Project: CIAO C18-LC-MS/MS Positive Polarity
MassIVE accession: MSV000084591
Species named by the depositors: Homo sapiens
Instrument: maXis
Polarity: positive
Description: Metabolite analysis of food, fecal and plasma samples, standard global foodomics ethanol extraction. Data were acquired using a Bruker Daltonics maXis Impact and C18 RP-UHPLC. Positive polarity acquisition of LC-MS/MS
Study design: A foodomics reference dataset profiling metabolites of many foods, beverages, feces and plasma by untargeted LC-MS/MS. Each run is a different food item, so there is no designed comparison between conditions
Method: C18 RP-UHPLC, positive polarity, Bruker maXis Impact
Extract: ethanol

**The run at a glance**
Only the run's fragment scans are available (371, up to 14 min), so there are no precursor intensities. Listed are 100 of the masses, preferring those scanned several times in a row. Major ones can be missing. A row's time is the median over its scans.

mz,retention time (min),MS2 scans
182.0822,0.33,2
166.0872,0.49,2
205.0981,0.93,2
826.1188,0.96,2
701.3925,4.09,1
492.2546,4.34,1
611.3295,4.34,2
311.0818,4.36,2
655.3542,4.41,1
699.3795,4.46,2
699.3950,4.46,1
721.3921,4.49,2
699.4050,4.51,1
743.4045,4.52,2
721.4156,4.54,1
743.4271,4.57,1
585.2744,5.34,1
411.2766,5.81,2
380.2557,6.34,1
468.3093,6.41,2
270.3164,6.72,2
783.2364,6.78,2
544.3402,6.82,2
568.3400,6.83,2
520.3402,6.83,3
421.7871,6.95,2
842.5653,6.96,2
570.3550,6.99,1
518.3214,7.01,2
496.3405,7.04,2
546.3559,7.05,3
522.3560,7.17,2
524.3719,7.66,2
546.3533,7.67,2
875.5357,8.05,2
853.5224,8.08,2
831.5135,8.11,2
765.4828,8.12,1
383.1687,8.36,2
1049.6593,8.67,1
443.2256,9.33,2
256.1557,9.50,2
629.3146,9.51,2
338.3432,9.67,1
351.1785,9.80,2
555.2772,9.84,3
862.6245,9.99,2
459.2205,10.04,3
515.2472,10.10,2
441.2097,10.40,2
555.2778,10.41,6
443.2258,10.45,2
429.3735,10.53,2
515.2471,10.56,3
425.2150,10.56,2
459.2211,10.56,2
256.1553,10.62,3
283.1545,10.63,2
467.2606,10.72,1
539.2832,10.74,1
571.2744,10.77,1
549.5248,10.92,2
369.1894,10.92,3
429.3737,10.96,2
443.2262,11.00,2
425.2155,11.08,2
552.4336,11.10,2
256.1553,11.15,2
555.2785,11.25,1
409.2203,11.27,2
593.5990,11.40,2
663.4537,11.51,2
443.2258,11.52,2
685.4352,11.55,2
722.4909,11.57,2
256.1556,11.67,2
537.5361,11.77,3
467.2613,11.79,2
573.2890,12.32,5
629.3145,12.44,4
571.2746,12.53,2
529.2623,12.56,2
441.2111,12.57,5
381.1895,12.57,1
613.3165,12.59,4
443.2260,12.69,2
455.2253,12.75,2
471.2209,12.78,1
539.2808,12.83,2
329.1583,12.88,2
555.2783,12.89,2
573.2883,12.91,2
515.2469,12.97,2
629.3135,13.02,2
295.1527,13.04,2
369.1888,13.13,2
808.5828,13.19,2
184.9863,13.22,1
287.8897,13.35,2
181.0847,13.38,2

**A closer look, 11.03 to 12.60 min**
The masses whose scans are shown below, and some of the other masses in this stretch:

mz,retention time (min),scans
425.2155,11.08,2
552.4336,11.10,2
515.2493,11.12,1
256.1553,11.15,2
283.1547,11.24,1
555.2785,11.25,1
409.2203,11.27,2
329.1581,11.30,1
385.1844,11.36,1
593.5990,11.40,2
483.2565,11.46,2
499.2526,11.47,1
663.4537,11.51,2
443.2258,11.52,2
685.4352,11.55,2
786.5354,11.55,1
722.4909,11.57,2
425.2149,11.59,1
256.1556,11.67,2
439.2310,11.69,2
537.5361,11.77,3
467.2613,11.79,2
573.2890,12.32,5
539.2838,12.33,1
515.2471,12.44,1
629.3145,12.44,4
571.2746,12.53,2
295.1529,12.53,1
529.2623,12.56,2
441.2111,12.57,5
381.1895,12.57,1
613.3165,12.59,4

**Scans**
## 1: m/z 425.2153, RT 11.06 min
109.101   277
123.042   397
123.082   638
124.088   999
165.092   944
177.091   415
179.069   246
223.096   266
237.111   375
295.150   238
Ion C20H34NaO8+, likely [M+Na]+ of C20H34O8; structure open. A better scan would help confirm this.
Annotated peaks:
  109.101 = C8H13+
  165.092 = C10H13O2+
  223.096 = C10H16NaO4+

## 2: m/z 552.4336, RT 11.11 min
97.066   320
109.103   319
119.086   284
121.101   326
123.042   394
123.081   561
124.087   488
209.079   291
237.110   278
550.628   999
Fragments with one fitting formula: 109.103 C8H13+. No confident formula. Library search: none.

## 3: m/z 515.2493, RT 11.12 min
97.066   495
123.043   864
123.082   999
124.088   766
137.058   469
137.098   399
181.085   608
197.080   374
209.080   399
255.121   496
Tentative composition C21H35N6O9+. This spectrum alone may not be enough to confirm it.
Annotated peaks:
  97.066 = C6H9O+
  124.088 = C6H10N3+
  137.098 = C9H13O+
  181.085 = C6H9N6O+

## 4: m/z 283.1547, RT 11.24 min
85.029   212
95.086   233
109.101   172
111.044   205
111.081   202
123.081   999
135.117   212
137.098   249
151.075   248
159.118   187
[M+H]+ of C15H22O5, probably artemisinin, CC1CCC2C(C)C(=O)OC3OC4(C)CCC1C32OO4.
Chance of each structure for C15H22O5 [M+H]+:
  artemisinin, CC1CCC2C(C)C(=O)OC3OC4(C)CCC1C32OO4: 0.71
  CC1CCC2CC(=O)OC3(C)OC4(C)CCC1C23OO4: 0.05
  CC1CCC23OOC(C)(O2)C2OC3(C1)C(C)C(=O)C2C: 0.04
  CC1COC2OC3(C)CCC4C(C)C(=O)CC1C24OO3: 0.03
  other: 0.17
Annotated peaks:
  85.029 = C4H5O2+
  95.086 = C7H11+
  109.101 = C8H13+
  111.044 = C6H7O2+
  111.081 = C7H11O+
  135.117 = C10H15+
  137.098 = C9H13O+
  159.118 = C12H15+

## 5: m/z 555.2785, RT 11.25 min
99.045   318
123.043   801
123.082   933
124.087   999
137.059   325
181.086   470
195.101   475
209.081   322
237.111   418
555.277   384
No confident formula. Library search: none.

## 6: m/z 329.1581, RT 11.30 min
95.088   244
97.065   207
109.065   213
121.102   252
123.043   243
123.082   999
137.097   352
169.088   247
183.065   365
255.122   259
Fragments with one fitting formula: 121.102 C9H13+. No confident formula. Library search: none.

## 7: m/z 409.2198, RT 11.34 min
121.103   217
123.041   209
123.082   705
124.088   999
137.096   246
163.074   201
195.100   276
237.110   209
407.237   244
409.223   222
Tentative composition C20H34NaO7+. This spectrum alone may not be enough to confirm it.
Annotated peaks:
  121.103 = C9H13+
  163.074 = C8H12NaO2+
  409.223 = precursor

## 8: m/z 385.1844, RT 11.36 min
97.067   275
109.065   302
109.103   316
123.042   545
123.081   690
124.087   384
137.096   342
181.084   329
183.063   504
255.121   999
Fragments with one fitting formula: 109.103 C8H13+, 97.067 C6H9O+. No confident formula. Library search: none.

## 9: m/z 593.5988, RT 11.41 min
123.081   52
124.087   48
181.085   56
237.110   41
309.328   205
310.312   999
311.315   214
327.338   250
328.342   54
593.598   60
Likely CCCCCCCCCCCCCCCCCC(=O)NCCNC(=O)CCCCCCCCCCCCCCCCC or a close isomer (C38H76N2O2, [M+H]+). Likely class: Fatty Acyls.
Annotated peaks:
  309.328 = C20H41N2+
  310.312 = C20H40NO+
  327.338 = C20H43N2O+
  593.598 = precursor

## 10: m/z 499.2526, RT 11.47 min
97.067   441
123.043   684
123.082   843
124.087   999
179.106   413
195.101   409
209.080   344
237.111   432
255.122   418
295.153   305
Tentative composition C23H40NaO10+.
Annotated peaks:
  97.067 = C6H9O+
  179.106 = C9H16NaO2+
  295.153 = C14H24NaO5+

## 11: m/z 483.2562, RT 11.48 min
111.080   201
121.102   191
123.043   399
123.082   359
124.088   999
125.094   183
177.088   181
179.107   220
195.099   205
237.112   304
No confident formula. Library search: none.

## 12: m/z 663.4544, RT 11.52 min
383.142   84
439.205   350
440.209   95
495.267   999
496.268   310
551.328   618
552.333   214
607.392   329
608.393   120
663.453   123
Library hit: Tris(2,4-di-tert-butylphenyl)phosphate; C42H63O4P; [M+H]+; CC(C)(C)c1ccc(OP(=O)(Oc2ccc(C(C)(C)C)cc2C(C)(C)C)Oc2ccc(C(C)(C)C)cc2C(C)(C)C)c(C(C)(C)C)c1. Compound class: Organic acids and derivatives > Organic phosphoric acids and derivatives.
Annotated peaks:
  383.142 = C22H24O4P+
  439.205 = C26H32O4P+
  495.267 = C30H40O4P+
  607.392 = C38H56O4P+ (C4H8 lost)
  663.453 = precursor

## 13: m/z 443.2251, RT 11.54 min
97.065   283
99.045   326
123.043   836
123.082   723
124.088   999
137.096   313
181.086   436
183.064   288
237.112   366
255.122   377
Tentative composition C20H36NaO9+. This ion alone may not settle the call.
Annotated peaks:
  97.065 = C6H9O+
  99.045 = C5H7O2+
  137.096 = C7H14NaO+
  181.086 = C8H14NaO3+
  183.064 = C7H12NaO4+

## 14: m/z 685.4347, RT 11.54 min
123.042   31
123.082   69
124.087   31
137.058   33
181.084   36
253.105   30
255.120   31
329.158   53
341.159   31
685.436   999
Comes out with scan 12, and the two masses fit one molecule, C42H63O4P, as [M+H]+ there and [M+Na]+ here. From this scan alone: No confident formula. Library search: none.

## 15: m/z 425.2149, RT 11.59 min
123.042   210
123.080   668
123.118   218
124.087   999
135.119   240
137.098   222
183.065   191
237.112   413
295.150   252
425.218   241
Ion C20H34NaO8+, likely [M+Na]+ of C20H34O8; structure open. A better scan would help confirm this.
Annotated peaks:
  123.118 = C9H15+
  135.119 = C10H15+
  137.098 = C9H13O+
  425.218 = precursor

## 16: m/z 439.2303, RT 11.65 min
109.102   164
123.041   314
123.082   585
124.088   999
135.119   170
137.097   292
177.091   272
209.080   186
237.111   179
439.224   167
Fragments with one fitting formula: 135.119 C10H15+. No confident formula. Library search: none.

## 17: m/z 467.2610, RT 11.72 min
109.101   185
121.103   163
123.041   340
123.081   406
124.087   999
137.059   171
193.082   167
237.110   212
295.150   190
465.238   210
Fragments with one fitting formula: 121.103 C9H13+. No confident formula. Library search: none.

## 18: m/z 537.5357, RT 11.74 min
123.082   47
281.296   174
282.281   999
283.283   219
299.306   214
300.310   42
[M+H]+ of C34H68N2O2; a weak lead is N-[2-(hexadecanoylamino)ethyl]hexadecanamide, CCCCCCCCCCCCCCCC(=O)NCCNC(=O)CCCCCCCCCCCCCCC or something close to it. Likely class: Fatty Acyls.
Annotated peaks:
  281.296 = C18H37N2+
  282.281 = C18H36NO+
  299.306 = C18H39N2O+

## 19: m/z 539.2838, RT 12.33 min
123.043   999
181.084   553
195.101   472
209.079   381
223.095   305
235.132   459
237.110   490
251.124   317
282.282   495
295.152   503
No confident formula. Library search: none.

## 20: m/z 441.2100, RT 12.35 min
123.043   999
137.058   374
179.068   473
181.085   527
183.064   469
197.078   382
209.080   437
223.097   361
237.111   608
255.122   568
Ion C20H34NaO9+, likely [M+Na]+ of C20H34O9; structure open. A better scan would help confirm this.
Annotated peaks:
  181.085 = C8H14NaO3+
  183.064 = C7H12NaO4+

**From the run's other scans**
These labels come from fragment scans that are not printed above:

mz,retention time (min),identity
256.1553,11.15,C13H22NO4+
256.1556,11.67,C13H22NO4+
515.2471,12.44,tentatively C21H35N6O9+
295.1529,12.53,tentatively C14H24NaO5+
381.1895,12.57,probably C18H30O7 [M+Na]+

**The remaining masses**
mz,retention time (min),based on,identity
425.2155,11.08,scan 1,probably C20H34O8 [M+Na]+
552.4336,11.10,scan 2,no label
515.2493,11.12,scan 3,tentatively C21H35N6O9+
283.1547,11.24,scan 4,"likely artemisinin, C15H22O5 [M+H]+"
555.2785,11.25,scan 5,no label
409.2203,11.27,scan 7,tentatively C20H34NaO7+
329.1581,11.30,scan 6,no label
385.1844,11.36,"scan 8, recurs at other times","no label (perhaps background, or a peak's tail)"
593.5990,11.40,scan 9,"likely CCCCCCCCCCCCCCCCCC(=O)NCCNC(=O)CCCCCCCCCCCCCCCCC or an isomer, C38H76N2O2 [M+H]+, usually a lab contaminant"
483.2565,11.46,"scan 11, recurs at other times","no label (perhaps background, or a peak's tail)"
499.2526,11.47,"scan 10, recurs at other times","tentatively C23H40NaO10+ (perhaps background, or a peak's tail)"
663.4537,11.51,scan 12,"putatively Tris(2,4-di-tert-butylphenyl)phosphate, C42H63O4P [M+H]+, usually a lab contaminant"
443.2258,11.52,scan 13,tentatively C20H36NaO9+
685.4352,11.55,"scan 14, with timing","probably [M+Na]+ of the molecule that gives 663.4537 (putatively Tris(2,4-di-tert-butylphenyl)phosphate), usually a lab contaminant"
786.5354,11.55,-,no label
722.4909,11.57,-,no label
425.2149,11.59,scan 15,probably C20H34O8 [M+Na]+
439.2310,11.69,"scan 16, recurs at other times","no label (perhaps background, or a peak's tail)"
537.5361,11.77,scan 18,"tentatively N-[2-(hexadecanoylamino)ethyl]hexadecanamide or an isomer, C34H68N2O2 [M+H]+, usually a lab contaminant"
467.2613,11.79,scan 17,no label
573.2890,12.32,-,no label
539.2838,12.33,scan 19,no label
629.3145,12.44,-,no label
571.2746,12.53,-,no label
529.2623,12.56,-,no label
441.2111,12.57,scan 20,probably C20H34O9 [M+Na]+
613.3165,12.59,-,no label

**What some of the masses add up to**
- At 11.51 min, 2 masses probably come from one molecule, putatively Tris(2,4-di-tert-butylphenyl)phosphate (C42H63O4P), usually a lab contaminant: 663.4537 [M+H]+ and 685.4352 [M+Na]+.